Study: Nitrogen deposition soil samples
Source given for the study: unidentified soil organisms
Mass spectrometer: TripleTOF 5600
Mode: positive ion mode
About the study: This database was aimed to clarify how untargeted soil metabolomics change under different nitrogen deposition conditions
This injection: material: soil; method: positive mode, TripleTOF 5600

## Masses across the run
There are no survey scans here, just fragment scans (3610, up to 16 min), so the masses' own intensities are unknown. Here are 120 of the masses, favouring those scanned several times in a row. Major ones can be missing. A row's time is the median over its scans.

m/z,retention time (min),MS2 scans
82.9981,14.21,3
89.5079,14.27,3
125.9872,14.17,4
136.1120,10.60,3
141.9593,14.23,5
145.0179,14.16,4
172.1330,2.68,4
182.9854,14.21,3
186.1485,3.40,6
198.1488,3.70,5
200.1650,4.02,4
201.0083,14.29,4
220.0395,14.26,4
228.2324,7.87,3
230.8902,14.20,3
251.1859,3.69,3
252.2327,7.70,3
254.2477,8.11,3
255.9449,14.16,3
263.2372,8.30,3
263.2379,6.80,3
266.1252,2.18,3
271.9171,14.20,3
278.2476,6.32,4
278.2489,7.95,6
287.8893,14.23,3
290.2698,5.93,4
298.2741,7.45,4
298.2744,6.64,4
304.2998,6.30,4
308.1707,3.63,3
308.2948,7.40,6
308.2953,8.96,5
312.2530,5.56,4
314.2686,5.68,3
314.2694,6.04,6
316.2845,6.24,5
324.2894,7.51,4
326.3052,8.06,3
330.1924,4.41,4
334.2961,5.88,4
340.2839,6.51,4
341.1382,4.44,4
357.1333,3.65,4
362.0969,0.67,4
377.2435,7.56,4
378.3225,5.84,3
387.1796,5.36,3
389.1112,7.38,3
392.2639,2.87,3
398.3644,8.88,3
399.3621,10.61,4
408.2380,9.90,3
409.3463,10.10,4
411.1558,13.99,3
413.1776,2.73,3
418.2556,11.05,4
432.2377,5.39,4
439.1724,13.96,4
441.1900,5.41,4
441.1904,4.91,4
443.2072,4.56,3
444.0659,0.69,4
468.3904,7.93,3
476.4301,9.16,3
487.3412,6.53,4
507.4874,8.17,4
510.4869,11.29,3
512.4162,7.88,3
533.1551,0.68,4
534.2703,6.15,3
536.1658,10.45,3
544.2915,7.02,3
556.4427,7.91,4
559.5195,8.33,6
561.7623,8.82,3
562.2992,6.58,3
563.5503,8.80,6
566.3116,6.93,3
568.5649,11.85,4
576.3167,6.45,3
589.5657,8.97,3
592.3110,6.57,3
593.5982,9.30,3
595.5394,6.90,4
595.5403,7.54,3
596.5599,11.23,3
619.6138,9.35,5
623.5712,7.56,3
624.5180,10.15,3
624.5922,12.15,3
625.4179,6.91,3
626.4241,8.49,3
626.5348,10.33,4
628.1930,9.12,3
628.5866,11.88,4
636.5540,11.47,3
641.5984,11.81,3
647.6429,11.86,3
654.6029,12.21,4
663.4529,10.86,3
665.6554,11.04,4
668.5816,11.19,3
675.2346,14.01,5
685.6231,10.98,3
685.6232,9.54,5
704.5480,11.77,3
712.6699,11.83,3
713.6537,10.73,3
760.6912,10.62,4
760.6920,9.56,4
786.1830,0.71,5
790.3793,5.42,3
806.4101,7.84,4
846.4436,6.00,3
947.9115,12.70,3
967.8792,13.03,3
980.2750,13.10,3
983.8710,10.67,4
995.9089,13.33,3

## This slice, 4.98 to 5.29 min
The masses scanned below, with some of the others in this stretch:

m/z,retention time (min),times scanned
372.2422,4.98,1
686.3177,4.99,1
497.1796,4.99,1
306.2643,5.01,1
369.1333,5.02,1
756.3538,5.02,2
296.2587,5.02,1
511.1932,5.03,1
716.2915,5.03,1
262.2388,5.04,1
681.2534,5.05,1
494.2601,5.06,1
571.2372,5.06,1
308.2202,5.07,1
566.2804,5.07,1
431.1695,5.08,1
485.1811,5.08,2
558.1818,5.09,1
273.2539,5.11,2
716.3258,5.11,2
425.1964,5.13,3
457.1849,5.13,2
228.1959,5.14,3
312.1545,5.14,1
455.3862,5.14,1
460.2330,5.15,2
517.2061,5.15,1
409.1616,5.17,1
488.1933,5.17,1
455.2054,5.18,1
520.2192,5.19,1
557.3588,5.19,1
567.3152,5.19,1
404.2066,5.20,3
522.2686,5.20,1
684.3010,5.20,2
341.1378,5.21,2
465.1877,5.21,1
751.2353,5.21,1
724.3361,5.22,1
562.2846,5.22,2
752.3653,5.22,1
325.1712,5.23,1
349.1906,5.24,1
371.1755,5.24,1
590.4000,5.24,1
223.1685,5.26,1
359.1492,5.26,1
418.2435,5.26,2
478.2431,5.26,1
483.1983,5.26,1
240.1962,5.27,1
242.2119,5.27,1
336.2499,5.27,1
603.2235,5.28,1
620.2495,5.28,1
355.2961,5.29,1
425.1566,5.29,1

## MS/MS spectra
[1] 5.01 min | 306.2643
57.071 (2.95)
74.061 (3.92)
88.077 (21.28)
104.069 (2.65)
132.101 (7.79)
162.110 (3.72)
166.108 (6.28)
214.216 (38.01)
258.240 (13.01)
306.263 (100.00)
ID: Ion formula probably C16H36NO4+.
Candidates for C16H35NO4 [M+H]+, with the chance of each: 3-[decyl(2,3-dihydroxypropyl)amino]propane-1,2-diol, CCCCCCCCCCN(CC(O)CO)CC(O)CO: 0.09; CCCCCCCCCC[N+]([O-])(CCO)CCOCCO (in silico): 0.06; other: 0.85
Assigned peaks: 57.071 C4H9+; 74.061 C3H8NO+; 88.077 C4H10NO+; 132.101 C6H14NO2+; 166.108 C6H16NO4+; 214.216 C13H28NO+ (loss of C3H8O3); 306.263 precursor

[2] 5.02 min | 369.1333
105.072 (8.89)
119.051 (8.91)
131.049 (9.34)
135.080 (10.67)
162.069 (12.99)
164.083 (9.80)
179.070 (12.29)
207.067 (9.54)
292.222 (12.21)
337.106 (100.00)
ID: Ion formula probably C21H21O6+.
Assigned peaks: 131.049 C9H7O+; 135.080 C9H11O+; 179.070 C10H11O3+; 207.067 C11H11O4+; 337.106 C20H17O5+ (loss of CH4O)

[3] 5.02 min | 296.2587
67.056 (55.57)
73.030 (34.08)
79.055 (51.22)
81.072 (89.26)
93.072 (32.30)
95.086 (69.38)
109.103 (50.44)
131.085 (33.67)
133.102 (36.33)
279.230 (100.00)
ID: The ion is C18H34NO2+. This scan alone may not settle the call. Some main peaks are unassigned, so the spectrum may be mixed.

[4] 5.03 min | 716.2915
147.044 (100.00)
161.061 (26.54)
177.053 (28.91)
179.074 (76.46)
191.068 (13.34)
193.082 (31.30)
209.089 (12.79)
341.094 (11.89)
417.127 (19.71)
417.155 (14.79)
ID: Ion formula probably C36H46NO14+.
Assigned peaks: 147.044 C9H7O2+; 177.053 C10H9O3+; 191.068 C11H11O3+; 417.155 C22H25O8+

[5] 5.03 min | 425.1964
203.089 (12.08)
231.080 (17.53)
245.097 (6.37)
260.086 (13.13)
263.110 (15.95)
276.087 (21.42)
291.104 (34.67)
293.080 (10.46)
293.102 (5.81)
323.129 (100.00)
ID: The ion is C25H29O6+. This scan alone may not settle the call.
Assigned peaks: 231.080 C17H11O+; 245.097 C18H13O+; 291.104 C19H15O3+; 293.080 C18H13O4+; 293.102 C15H17O6+; 323.129 C20H19O4+

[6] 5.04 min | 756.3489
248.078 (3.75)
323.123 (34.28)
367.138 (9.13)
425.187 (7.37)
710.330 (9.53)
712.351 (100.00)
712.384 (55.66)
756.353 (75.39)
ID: Candidate ion formulas, none certain: C43H54N3O5S2+, score 0.23. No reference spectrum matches.

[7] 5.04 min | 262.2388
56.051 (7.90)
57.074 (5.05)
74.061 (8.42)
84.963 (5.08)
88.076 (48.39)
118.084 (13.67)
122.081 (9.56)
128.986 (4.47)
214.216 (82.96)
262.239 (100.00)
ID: Tentatively N,N-bis(2-hydroxyethyl)decan-1-amine oxide, CCCCCCCCCC[N+]([O-])(CCO)CCO or a related isomer (C14H31NO3, [M+H]+).
Assigned peaks: 56.051 C3H6N+; 74.061 C3H8NO+; 88.076 C4H10NO+; 122.081 C4H12NO3+; 214.216 C13H28NO+ (loss of CH4O2); 262.239 precursor

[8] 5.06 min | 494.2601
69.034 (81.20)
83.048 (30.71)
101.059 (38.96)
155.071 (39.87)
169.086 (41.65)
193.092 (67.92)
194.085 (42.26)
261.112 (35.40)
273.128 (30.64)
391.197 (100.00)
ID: The ion is C22H40NO11+. Class: Carboxylic acids and derivatives. This scan alone may not settle the call.
Assigned peaks: 69.034 C4H5O+; 83.048 C5H7O+; 101.059 C5H9O2+; 155.071 C8H11O3+; 169.086 C9H13O3+; 261.112 C15H17O4+; 391.197 C18H31O9+

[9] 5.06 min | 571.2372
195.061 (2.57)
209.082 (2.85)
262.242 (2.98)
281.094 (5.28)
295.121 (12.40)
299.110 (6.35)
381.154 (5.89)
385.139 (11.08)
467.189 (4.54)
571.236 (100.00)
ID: Likely formula C25H40O13 ([M+Na]+, ion C25H40NaO13+). Class: Carboxylic acids and derivatives.
Candidates for C25H40O13 [M+Na]+, with the chance of each: COC(=O)CC(C)OC(=O)CC(C)OC(=O)CC(C)OC(=O)CC(C)OC(=O)CC(C)OC(=O)CC(C)O (in silico): 0.18; CCC(O)C(=O)OC(CC)C(=O)OC(CC)C(=O)OC(CC)C(=O)OC(CC)C(=O)OC(CC)C(=O)OC: 0.04; other: 0.78
Assigned peaks: 209.082 C11H13O4+; 571.236 precursor

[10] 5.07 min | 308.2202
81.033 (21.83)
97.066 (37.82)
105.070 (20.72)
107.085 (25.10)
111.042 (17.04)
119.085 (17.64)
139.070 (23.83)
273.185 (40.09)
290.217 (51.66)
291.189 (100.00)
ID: Ion formula probably C18H30NO3+. This scan alone may not settle the call. Some main peaks are unassigned, so the spectrum may be mixed.

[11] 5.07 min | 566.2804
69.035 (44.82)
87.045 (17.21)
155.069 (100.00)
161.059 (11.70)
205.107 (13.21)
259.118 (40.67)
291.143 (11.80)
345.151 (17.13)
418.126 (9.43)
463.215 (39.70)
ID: Elutes with scan 9, and the two masses fit one molecule, C25H40O13, as [M+Na]+ there and [M+NH4]+ here. That would make the ion C25H44NO13+.
Candidates for C25H40O13 [M+NH4]+, with the chance of each: COC(=O)CC(C)OC(=O)CC(C)OC(=O)CC(C)OC(=O)CC(C)OC(=O)CC(C)OC(=O)CC(C)O (in silico): 0.19; other: 0.81
Assigned peaks: 69.035 C4H5O+; 87.045 C4H7O2+; 155.069 C8H11O3+; 161.059 C10H9O2+; 205.107 C9H17O5+; 259.118 C12H19O6+; 291.143 C13H23O7+; 463.215 C21H35O11+

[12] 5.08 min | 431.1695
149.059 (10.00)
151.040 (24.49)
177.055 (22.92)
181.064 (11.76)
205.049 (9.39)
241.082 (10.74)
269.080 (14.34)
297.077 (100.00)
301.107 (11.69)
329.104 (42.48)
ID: Likely formula C23H26O8 ([M+H]+, ion C23H27O8+).
Candidates for C23H26O8 [M+H]+, with the chance of each: COc1cc(C(=O)C(COC(=O)CC(C)C)c2cc(C=O)cc(OC)c2O)ccc1O: 0.07; Tenellic acid C, COc1c(C(CC(C)C)OC(C)=O)ccc(Oc2c(O)cc(C)cc2C=O)c1C(=O)O: 0.06; other: 0.87
Assigned peaks: 149.059 C9H9O2+; 151.040 C8H7O3+; 177.055 C10H9O3+; 181.064 C13H9O+; 205.049 C11H9O4+; 269.080 C16H13O4+; 297.077 C17H13O5+; 301.107 C17H17O5+; 329.104 C18H17O6+

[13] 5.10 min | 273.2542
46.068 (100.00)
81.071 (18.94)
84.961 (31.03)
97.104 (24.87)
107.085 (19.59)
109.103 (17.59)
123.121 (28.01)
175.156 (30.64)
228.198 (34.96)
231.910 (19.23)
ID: Neutral losses: C2H7N to 228.198. No confident formula. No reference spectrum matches.

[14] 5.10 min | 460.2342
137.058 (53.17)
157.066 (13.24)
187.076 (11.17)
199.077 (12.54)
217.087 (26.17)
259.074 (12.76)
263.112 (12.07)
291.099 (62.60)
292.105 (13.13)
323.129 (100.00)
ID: Likely formula C25H30O7 ([M+NH4]+, ion C25H34NO7+). Some main peaks are unassigned, so the spectrum may be mixed.

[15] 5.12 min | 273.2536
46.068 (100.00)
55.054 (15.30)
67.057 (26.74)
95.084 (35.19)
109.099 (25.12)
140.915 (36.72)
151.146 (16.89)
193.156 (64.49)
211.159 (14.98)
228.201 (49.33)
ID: Small ions: 55.054 C4H7+. No confident formula. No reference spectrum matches.

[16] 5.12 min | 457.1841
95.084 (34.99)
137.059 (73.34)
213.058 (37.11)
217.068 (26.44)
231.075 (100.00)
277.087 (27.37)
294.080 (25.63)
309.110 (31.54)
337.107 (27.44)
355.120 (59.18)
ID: Ion formula probably C25H29O8+. This scan alone may not settle the call.

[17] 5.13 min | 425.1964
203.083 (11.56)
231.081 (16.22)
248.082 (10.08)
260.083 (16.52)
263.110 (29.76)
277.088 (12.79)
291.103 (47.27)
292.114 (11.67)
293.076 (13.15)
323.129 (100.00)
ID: Likely formula C25H28O6 ([M+H]+, ion C25H29O6+).
Assigned peaks: 231.081 C17H11O+; 277.088 C18H13O3+; 291.103 C19H15O3+; 323.129 C20H19O4+

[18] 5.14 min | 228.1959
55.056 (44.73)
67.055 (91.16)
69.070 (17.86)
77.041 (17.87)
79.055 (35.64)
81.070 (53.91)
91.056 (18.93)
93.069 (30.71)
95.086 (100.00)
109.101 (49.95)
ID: The ion is C13H26NO2+.
Assigned peaks: 67.055 C5H7+; 69.070 C5H9+; 79.055 C6H7+; 81.070 C6H9+; 93.069 C7H9+; 95.086 C7H11+; 109.101 C8H13+

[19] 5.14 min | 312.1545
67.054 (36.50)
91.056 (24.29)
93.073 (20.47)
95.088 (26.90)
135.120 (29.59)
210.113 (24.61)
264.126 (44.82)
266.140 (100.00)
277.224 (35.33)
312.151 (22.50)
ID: Small ions: 67.054 C5H7+. No confident formula. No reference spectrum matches.

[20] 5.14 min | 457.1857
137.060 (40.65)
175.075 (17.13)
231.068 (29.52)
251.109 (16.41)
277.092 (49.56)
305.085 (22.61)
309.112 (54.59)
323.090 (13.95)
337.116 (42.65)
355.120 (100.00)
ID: Ion formula probably C25H29O8+. This scan alone may not settle the call.
Assigned peaks: 137.060 C8H9O2+; 175.075 C11H11O2+; 251.109 C17H15O2+; 277.092 C11H17O8+; 309.112 C19H17O4+; 323.090 C19H15O5+; 355.120 C20H19O6+

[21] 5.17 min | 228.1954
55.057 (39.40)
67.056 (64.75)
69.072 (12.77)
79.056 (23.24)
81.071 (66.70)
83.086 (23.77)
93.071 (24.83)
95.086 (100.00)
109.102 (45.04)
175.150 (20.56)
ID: The ion is C13H26NO2+.
Assigned peaks: 79.056 C6H7+; 81.071 C6H9+; 83.086 C6H11+; 95.086 C7H11+; 109.102 C8H13+

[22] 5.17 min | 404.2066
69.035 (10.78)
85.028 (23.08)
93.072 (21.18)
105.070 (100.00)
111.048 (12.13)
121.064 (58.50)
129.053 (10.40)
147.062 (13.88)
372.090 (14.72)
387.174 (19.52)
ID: Likely formula C22H26O6 ([M+NH4]+, ion C22H30NO6+).
Candidates for C22H26O6 [M+NH4]+, with the chance of each: Cc1ccc(C2OC3COC(c4ccc(C)cc4)OC3C(C(O)CO)O2)cc1: 0.47; Cc1ccc(C2OCC(C(O)C(O)C3COC(c4ccc(C)cc4)O3)O2)cc1: 0.09; Cc1ccccc1C1OC2COC(c3ccccc3C)OC2C(C(O)CO)O1: 0.04; Cc1ccc(C2OCC(C3OC(c4ccc(C)cc4)OC3C(O)CO)O2)cc1: 0.03; other: 0.37
Assigned peaks: 85.028 C4H5O2+; 105.070 C8H9+; 121.064 C8H9O+; 129.053 C6H9O3+

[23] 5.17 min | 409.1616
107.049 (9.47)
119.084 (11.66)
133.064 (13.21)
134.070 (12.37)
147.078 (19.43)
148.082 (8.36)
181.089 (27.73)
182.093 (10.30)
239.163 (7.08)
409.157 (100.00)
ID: Appears at about the same time as scan 22, and the two masses fit one molecule, C22H26O6, as [M+NH4]+ there and [M+Na]+ here. Going by this scan only: No confident formula. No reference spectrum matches.

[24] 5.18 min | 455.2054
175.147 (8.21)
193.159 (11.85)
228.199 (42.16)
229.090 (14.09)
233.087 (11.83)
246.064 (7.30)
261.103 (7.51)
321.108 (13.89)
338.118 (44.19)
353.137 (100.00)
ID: No confident formula. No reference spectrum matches.

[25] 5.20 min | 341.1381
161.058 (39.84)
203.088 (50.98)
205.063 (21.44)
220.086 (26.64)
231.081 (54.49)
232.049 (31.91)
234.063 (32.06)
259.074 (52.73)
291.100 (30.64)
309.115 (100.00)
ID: Ion formula probably C20H21O5+.
Candidates for C20H22O6 [M+H-H2O]+, with the chance of each: Dehydrodiconiferyl alcohol, COc1cc(C2Oc3c(OC)cc(C=CCO)cc3C2CO)ccc1O: 0.19; other: 0.81
Assigned peaks: 231.081 C17H11O+; 259.074 C18H11O2+; 291.100 C19H15O3+; 309.115 C19H17O4+ (loss of CH4O)

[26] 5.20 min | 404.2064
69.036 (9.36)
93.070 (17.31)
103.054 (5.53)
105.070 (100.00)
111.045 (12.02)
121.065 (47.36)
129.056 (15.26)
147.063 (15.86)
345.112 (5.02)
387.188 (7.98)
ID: The ion is C22H30NO6+.
Assigned peaks: 93.070 C7H9+; 103.054 C8H7+; 105.070 C8H9+; 111.045 C6H7O2+; 121.065 C8H9O+

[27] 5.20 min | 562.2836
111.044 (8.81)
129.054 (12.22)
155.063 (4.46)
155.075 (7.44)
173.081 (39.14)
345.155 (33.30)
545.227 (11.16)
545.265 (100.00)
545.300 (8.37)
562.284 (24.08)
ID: Ion formula probably C26H44NO12+.

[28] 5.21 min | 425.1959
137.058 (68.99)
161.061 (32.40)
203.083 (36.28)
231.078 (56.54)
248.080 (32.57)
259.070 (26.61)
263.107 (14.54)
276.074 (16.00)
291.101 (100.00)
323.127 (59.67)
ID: The ion is C25H29O6+. This scan alone may not settle the call. Some main peaks are unassigned, so the spectrum may be mixed.

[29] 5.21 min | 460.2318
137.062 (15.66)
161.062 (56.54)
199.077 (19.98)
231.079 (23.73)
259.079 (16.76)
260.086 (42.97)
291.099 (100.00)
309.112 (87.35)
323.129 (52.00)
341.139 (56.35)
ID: The ion is C25H34NO7+. This scan alone may not settle the call. Some main peaks are unassigned, so the spectrum may be mixed.

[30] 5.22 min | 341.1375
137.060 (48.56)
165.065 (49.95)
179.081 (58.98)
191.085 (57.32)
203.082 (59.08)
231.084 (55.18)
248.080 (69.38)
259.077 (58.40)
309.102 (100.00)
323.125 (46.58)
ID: The ion is C20H21O5+. This ion alone may not settle the call. Some main peaks are unassigned, so the spectrum may be mixed.

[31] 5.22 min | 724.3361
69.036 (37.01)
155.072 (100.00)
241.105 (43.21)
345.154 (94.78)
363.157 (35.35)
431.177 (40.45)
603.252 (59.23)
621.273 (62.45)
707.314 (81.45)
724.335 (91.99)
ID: Likely formula C32H50O17 ([M+NH4]+, ion C32H54NO17+). This scan alone may not settle the call.
Candidates for C32H50O17 [M+NH4]+, with the chance of each: CC(O)CC(=O)OC(C)CC(=O)OC(C)CC(=O)OC(C)CC(=O)OC(C)CC(=O)OC(C)CC(=O)OC(C)CC(=O)OC(C)CC(=O)O (in silico): 0.15; other: 0.85
Assigned peaks: 155.072 C8H11O3+; 241.105 C12H17O5+; 345.154 C16H25O8+; 363.157 C23H23O4+; 431.177 C16H31O13+; 603.252 C24H43O17+; 621.273 C28H45O15+; 707.314 C32H51O17+ (loss of NH3); 724.335 precursor

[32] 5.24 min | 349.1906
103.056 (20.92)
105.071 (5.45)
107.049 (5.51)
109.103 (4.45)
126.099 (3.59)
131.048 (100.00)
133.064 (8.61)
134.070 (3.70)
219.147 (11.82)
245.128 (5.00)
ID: [M+H]+ of C22H24N2O2; best candidate, uncertain: O=C(C=Cc1ccccc1)NCCCCNC(=O)C=Cc1ccccc1.
Candidates for C22H24N2O2 [M+H]+, with the chance of each: O=C(C=Cc1ccccc1)NCCCCNC(=O)C=Cc1ccccc1: 0.62; 2-ethenyl-N-[4-[(2-ethenylbenzoyl)amino]butyl]benzamide, C=Cc1ccccc1C(=O)NCCCCNC(=O)c1ccccc1C=C: 0.03; other: 0.35
Assigned peaks: 103.056 C8H7+; 105.071 C8H9+; 107.049 C7H7O+; 131.048 C9H7O+; 133.064 C9H9O+; 245.128 C14H17N2O2+

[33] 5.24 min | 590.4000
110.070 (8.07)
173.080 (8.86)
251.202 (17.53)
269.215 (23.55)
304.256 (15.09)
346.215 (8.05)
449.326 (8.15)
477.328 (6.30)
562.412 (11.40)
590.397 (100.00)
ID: Likely formula C30H51N7O5 ([M+H]+, ion C30H52N7O5+). This scan alone may not settle the call.
Assigned peaks: 173.080 C8H13O4+; 251.202 C16H27O2+; 346.215 C19H28N3O3+; 477.328 C27H45N2O5+; 562.412 C29H52N7O4+ (loss of CO); 590.397 precursor

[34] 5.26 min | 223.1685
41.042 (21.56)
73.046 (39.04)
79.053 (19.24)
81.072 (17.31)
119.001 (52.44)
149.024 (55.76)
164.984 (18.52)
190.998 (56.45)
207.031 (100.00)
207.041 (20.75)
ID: Ion formula probably C14H23O2+. This scan alone may not settle the call. Some main peaks are unassigned, so the spectrum may be mixed.

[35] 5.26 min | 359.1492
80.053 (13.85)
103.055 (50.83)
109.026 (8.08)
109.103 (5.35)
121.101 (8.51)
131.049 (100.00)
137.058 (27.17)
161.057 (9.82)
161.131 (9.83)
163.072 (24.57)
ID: The ion is C20H23O6+.
Assigned peaks: 103.055 C8H7+; 121.101 C9H13+; 131.049 C9H7O+; 137.058 C8H9O2+

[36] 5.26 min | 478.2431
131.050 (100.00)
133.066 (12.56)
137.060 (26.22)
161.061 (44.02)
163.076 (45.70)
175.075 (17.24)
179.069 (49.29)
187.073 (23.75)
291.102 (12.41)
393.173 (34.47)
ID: Ion formula probably C25H36NO8+.
Assigned peaks: 131.050 C9H7O+; 133.066 C9H9O+; 137.060 C8H9O2+; 161.061 C10H9O2+; 163.076 C10H11O2+; 175.075 C11H11O2+; 179.069 C10H11O3+

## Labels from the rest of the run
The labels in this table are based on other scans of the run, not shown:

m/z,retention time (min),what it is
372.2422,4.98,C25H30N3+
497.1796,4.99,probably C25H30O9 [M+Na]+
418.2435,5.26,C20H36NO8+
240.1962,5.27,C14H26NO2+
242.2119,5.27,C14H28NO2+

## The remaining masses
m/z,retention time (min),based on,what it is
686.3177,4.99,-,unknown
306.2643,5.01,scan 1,tentatively C16H36NO4+
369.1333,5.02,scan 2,tentatively C21H21O6+
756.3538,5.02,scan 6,unknown
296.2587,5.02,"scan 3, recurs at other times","probably C18H34NO2+ (the spectrum may be mixed) (perhaps background, or a peak's tail)"
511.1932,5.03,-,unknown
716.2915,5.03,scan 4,tentatively C36H46NO14+
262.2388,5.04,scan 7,"tentatively N,N-bis(2-hydroxyethyl)decan-1-amine oxide or an isomer, C14H31NO3 [M+H]+, usually a lab contaminant"
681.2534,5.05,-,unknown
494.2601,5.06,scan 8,probably C22H40NO11+
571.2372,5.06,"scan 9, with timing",probably [M+Na]+ of the molecule that gives 566.2804 (C25H40O13)
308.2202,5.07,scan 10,tentatively C18H30NO3+ (the spectrum may be mixed)
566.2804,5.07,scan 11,probably C25H40O13 [M+NH4]+
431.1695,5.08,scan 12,probably C23H26O8 [M+H]+
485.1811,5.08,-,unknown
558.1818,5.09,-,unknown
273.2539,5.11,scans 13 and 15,unknown
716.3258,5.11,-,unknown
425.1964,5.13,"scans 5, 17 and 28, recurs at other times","probably C25H28O6 [M+H]+ (perhaps background, or a peak's tail)"
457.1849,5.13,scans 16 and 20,tentatively C25H29O8+
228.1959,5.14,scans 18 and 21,C13H26NO2+
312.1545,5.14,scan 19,unknown
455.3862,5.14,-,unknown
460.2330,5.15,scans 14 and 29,probably C25H30O7 [M+NH4]+ (the spectrum may be mixed)
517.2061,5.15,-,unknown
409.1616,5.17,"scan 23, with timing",probably [M+Na]+ of the molecule that gives 404.2066 (C22H26O6)
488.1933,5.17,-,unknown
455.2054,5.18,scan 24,unknown
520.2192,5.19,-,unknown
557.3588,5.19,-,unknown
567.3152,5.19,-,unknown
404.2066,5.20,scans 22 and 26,probably C22H26O6 [M+NH4]+
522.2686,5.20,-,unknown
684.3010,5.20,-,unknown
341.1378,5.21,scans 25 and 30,tentatively C20H21O5+
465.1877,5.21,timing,probably [M+Na]+ of the molecule that gives 460.2330 (C25H30O7)
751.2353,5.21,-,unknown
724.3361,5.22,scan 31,probably C32H50O17 [M+NH4]+
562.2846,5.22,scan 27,tentatively C26H44NO12+
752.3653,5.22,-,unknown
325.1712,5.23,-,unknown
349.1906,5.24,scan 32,"tentatively O=C(C=Cc1ccccc1)NCCCCNC(=O)C=Cc1ccccc1, C22H24N2O2 [M+H]+"
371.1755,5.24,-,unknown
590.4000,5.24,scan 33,probably C30H51N7O5 [M+H]+
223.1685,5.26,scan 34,tentatively C14H23O2+ (the spectrum may be mixed)
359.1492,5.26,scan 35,C20H23O6+
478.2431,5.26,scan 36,tentatively C25H36NO8+
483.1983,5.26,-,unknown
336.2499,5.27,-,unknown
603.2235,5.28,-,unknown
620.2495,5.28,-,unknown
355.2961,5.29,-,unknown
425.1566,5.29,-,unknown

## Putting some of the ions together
- At 5.07 min, 2 masses probably come from one molecule, C25H40O13: 566.2804 [M+NH4]+ and 571.2372 [M+Na]+.
- At 5.15 min, 2 masses probably come from one molecule, C25H30O7: 460.2330 [M+NH4]+ and 465.1877 [M+Na]+.
- At 5.20 min, 2 masses probably come from one molecule, C22H26O6: 404.2066 [M+NH4]+ and 409.1616 [M+Na]+.